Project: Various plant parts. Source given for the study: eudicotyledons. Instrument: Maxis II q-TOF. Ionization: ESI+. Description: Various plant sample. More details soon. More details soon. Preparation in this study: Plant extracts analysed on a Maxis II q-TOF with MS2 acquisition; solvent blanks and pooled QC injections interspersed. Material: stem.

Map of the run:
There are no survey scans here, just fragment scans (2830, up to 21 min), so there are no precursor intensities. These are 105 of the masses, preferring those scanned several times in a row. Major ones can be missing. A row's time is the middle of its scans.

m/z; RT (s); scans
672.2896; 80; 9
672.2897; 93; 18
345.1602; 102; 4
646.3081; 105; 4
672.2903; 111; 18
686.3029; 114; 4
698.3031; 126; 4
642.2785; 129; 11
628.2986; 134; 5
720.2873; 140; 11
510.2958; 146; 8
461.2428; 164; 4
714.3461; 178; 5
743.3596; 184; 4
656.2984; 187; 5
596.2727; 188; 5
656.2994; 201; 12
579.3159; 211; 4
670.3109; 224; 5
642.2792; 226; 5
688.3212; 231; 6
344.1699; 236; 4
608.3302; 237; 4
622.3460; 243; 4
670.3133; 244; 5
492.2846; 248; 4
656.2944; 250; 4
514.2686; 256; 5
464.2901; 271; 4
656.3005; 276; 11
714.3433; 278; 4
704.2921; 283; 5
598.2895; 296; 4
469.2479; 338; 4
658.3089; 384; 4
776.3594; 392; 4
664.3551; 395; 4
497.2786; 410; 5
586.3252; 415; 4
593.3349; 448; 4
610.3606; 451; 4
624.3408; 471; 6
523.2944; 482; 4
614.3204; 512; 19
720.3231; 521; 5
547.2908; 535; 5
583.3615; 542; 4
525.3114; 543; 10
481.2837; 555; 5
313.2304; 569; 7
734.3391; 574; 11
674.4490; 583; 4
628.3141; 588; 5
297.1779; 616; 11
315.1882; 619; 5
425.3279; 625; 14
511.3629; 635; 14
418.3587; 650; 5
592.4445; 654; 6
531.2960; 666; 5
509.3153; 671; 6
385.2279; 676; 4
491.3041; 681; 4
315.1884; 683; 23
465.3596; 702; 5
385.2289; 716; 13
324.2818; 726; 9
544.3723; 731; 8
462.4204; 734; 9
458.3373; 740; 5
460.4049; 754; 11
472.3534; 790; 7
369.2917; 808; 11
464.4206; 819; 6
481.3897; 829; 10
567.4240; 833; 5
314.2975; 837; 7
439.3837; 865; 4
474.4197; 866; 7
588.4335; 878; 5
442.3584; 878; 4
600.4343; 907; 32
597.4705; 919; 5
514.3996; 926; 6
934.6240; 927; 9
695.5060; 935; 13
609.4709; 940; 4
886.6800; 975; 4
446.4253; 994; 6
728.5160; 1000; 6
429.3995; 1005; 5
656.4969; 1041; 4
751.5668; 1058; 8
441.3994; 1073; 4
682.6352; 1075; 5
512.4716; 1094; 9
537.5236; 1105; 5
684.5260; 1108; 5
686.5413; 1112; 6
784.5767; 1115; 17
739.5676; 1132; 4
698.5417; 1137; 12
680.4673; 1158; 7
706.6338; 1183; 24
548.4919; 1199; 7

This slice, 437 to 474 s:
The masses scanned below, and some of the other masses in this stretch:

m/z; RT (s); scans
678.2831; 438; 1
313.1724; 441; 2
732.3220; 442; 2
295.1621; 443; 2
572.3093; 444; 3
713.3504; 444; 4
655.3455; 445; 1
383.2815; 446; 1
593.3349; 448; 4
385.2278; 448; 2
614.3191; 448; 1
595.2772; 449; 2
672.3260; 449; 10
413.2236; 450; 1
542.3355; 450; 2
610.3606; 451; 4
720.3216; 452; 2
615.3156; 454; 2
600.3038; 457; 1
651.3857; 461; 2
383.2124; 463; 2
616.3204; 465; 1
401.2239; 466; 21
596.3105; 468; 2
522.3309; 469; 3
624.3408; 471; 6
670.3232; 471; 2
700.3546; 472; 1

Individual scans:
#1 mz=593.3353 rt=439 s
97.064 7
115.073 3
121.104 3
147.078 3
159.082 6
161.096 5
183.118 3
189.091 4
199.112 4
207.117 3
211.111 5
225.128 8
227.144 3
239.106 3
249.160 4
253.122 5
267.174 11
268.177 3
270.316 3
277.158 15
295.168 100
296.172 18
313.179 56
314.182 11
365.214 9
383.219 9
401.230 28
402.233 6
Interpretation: Tentative composition C32H49O10+. Another ion of the same compound would help confirm this. (p = 0.56)

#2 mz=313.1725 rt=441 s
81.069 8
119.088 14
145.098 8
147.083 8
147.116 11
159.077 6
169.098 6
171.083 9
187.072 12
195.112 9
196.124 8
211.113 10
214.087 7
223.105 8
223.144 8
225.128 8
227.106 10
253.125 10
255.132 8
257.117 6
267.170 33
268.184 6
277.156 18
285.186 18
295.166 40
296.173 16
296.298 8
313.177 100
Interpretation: Tentative composition C20H23O3+. What was isolated is the M+2 isotope of that ion.

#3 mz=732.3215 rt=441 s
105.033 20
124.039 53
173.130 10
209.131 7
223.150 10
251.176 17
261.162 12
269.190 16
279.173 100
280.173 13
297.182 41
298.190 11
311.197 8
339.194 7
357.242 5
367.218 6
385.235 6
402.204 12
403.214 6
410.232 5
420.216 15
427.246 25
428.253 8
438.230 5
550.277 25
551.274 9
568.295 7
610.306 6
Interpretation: Tentative composition C37H50NO14+. This scan alone may not settle the call. (p = 0.79)

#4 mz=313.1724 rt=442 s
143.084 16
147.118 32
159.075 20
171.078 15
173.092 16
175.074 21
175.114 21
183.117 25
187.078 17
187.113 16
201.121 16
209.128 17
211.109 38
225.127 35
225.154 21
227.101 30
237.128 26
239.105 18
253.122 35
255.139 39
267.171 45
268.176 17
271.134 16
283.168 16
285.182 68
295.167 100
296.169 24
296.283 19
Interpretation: Candidate ion formulas, none certain: C15H25N2O5+, score 0.12.

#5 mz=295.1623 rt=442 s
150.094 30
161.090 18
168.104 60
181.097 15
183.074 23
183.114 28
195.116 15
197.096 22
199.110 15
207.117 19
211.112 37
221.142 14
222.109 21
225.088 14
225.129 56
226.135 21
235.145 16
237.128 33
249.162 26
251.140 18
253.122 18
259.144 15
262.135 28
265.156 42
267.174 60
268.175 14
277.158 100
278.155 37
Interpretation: By mass alone: 161.090 C6H13N2O3+.

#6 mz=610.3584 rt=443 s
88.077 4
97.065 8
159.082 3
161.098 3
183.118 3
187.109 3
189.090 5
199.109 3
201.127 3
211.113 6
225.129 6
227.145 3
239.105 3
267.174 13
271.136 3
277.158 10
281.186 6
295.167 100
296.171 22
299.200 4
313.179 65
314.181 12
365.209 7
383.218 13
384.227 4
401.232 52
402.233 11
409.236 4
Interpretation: Tentative composition C32H52NO10+. (p = 0.76)

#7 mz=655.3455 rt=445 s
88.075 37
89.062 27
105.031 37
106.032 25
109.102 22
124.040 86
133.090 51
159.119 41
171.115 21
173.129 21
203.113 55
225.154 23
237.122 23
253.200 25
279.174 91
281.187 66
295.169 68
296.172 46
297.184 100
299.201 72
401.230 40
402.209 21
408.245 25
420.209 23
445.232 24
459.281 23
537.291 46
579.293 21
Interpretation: By mass alone: 109.102 C8H13+, 88.075 C4H10NO+.

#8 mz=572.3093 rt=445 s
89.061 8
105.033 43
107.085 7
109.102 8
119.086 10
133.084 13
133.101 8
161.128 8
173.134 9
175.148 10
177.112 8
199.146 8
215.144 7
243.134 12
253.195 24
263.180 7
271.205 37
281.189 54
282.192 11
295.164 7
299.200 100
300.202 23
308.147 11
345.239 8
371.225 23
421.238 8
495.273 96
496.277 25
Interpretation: By mass alone: 109.102 C8H13+, 89.061 C4H9O2+.

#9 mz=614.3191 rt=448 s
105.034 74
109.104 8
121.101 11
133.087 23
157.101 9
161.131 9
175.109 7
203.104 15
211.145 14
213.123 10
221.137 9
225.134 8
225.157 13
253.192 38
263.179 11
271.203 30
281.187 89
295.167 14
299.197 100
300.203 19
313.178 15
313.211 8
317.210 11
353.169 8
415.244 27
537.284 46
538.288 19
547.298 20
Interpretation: Tentative composition C30H48NO12+. (p = 0.55)

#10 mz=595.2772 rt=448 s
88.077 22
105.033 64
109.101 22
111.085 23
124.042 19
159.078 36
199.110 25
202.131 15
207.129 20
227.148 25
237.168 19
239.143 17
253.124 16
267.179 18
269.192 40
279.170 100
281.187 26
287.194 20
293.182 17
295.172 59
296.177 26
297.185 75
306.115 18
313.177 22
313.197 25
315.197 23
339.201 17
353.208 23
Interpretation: By mass alone: 109.101 C8H13+, 88.077 C4H10NO+.

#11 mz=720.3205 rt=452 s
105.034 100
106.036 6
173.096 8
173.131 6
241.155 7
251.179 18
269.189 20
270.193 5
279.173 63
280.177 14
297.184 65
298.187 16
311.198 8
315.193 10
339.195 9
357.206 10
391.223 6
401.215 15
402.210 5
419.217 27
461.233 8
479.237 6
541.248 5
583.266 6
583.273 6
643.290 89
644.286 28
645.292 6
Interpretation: Candidate ion formulas, none certain: C36H50NO14+, score 0.13.

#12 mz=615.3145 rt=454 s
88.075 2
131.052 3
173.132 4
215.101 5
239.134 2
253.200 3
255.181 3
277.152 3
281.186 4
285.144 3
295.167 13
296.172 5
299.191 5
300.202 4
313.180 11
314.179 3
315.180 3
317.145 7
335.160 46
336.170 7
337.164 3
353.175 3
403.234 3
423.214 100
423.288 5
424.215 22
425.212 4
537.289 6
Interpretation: Tentative composition C32H48NaO10+. Another ion of the same compound would help confirm this. (p = 0.72)

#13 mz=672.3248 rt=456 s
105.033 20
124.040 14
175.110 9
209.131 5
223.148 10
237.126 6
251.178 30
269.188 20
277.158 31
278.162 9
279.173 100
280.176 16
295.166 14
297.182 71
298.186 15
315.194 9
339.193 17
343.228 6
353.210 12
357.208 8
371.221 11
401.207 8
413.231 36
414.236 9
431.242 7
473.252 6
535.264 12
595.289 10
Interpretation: Candidate ion formulas, none certain: C32H50NO14+, score 0.19.

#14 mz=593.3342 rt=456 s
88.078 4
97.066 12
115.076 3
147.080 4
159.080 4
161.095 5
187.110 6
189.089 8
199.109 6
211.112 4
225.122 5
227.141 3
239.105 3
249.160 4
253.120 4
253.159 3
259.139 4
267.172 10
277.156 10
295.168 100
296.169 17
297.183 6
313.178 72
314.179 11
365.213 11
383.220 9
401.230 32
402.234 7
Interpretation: Tentative composition C32H49O10+. Another ion of the same compound would help confirm this. (p = 0.69)

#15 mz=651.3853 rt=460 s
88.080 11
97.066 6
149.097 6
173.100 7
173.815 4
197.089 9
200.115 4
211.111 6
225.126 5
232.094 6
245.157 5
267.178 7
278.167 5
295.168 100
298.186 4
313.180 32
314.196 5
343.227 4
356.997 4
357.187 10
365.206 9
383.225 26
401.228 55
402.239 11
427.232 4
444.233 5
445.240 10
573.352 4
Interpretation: Tentative composition C34H55N2O10+. (p = 0.57)

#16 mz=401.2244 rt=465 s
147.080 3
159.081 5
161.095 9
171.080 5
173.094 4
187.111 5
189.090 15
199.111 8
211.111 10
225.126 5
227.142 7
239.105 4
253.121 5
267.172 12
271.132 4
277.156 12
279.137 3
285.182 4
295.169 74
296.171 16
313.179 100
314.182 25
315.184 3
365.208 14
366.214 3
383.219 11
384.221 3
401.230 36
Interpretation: Candidate ion formulas, none certain: C24H34O3P+, score 0.12.

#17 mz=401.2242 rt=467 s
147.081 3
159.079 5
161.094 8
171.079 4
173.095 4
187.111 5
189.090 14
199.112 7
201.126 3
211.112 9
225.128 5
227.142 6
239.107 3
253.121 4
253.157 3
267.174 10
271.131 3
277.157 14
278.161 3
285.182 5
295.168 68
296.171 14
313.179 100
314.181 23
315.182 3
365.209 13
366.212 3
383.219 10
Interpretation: Candidate ion formulas, none certain: C24H34O3P+, score 0.12.

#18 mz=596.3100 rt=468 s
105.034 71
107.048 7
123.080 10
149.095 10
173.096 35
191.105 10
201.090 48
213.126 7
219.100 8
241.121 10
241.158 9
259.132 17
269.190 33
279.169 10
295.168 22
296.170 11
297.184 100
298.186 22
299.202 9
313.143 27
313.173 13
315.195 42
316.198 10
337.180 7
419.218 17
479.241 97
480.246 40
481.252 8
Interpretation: Candidate ion formulas, none certain: C30H46NO11+, score 0.09.

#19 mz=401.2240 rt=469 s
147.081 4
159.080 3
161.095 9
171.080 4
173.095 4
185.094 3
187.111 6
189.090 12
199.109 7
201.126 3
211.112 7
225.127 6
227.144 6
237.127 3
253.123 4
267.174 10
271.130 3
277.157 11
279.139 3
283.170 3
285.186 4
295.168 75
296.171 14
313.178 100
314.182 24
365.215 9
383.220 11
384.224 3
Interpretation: Candidate ion formulas, none certain: C24H34O3P+, score 0.48.

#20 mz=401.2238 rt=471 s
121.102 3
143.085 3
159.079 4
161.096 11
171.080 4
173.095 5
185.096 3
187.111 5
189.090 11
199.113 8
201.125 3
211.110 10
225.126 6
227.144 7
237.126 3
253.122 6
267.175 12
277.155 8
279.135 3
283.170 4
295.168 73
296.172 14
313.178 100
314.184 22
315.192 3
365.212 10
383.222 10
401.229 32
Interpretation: Candidate ion formulas, none certain: C22H35NaO3P+, score 0.10; C24H34O3P+, score 0.08.

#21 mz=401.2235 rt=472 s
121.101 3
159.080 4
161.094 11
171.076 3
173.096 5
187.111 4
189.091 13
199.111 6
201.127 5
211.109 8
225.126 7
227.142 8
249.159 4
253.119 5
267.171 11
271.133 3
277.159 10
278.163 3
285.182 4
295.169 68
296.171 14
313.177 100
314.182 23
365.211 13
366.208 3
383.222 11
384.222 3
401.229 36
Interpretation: Candidate ion formulas, none certain: C22H35NaO3P+, score 0.08.

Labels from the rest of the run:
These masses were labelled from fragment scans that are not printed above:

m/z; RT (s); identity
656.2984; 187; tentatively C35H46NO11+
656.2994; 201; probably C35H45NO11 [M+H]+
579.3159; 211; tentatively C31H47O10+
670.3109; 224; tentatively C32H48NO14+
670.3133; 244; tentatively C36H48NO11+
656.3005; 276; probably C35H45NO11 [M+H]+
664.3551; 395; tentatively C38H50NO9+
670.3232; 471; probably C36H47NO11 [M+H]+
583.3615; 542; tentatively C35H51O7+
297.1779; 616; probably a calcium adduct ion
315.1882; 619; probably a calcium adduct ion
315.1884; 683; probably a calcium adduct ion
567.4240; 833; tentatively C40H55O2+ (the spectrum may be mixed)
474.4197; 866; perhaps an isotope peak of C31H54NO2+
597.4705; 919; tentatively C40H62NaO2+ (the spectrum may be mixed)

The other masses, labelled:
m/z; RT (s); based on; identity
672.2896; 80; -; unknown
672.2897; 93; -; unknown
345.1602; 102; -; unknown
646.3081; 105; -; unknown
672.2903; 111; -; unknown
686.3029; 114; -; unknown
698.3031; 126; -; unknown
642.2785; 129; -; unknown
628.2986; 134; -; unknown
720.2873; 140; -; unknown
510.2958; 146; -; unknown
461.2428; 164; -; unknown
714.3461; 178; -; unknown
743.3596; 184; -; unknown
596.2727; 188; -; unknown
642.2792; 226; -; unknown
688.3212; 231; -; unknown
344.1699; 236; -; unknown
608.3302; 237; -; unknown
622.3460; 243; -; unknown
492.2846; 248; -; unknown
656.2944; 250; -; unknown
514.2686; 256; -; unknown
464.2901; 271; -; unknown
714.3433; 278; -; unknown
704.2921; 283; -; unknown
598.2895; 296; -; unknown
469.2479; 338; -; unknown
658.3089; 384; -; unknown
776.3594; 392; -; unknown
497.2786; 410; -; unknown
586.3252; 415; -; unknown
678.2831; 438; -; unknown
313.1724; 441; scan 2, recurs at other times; perhaps an isotope peak of C20H23O3+ (perhaps background, or a peak's tail)
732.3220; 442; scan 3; tentatively C37H50NO14+
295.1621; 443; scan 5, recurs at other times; unknown (perhaps background, or a peak's tail)
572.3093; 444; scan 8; unknown
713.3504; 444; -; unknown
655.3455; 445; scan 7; unknown
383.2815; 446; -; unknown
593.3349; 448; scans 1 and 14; tentatively C32H49O10+
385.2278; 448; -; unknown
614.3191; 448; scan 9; tentatively C30H48NO12+
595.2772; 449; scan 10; unknown
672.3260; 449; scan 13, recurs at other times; unknown (perhaps background, or a peak's tail)
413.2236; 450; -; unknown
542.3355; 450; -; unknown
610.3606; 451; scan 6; tentatively C32H52NO10+
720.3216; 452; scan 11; unknown
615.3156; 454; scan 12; tentatively C32H48NaO10+
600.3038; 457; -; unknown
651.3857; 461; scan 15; tentatively C34H55N2O10+
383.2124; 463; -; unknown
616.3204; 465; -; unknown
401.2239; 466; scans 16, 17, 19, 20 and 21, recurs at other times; unknown (perhaps background, or a peak's tail)
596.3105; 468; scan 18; unknown
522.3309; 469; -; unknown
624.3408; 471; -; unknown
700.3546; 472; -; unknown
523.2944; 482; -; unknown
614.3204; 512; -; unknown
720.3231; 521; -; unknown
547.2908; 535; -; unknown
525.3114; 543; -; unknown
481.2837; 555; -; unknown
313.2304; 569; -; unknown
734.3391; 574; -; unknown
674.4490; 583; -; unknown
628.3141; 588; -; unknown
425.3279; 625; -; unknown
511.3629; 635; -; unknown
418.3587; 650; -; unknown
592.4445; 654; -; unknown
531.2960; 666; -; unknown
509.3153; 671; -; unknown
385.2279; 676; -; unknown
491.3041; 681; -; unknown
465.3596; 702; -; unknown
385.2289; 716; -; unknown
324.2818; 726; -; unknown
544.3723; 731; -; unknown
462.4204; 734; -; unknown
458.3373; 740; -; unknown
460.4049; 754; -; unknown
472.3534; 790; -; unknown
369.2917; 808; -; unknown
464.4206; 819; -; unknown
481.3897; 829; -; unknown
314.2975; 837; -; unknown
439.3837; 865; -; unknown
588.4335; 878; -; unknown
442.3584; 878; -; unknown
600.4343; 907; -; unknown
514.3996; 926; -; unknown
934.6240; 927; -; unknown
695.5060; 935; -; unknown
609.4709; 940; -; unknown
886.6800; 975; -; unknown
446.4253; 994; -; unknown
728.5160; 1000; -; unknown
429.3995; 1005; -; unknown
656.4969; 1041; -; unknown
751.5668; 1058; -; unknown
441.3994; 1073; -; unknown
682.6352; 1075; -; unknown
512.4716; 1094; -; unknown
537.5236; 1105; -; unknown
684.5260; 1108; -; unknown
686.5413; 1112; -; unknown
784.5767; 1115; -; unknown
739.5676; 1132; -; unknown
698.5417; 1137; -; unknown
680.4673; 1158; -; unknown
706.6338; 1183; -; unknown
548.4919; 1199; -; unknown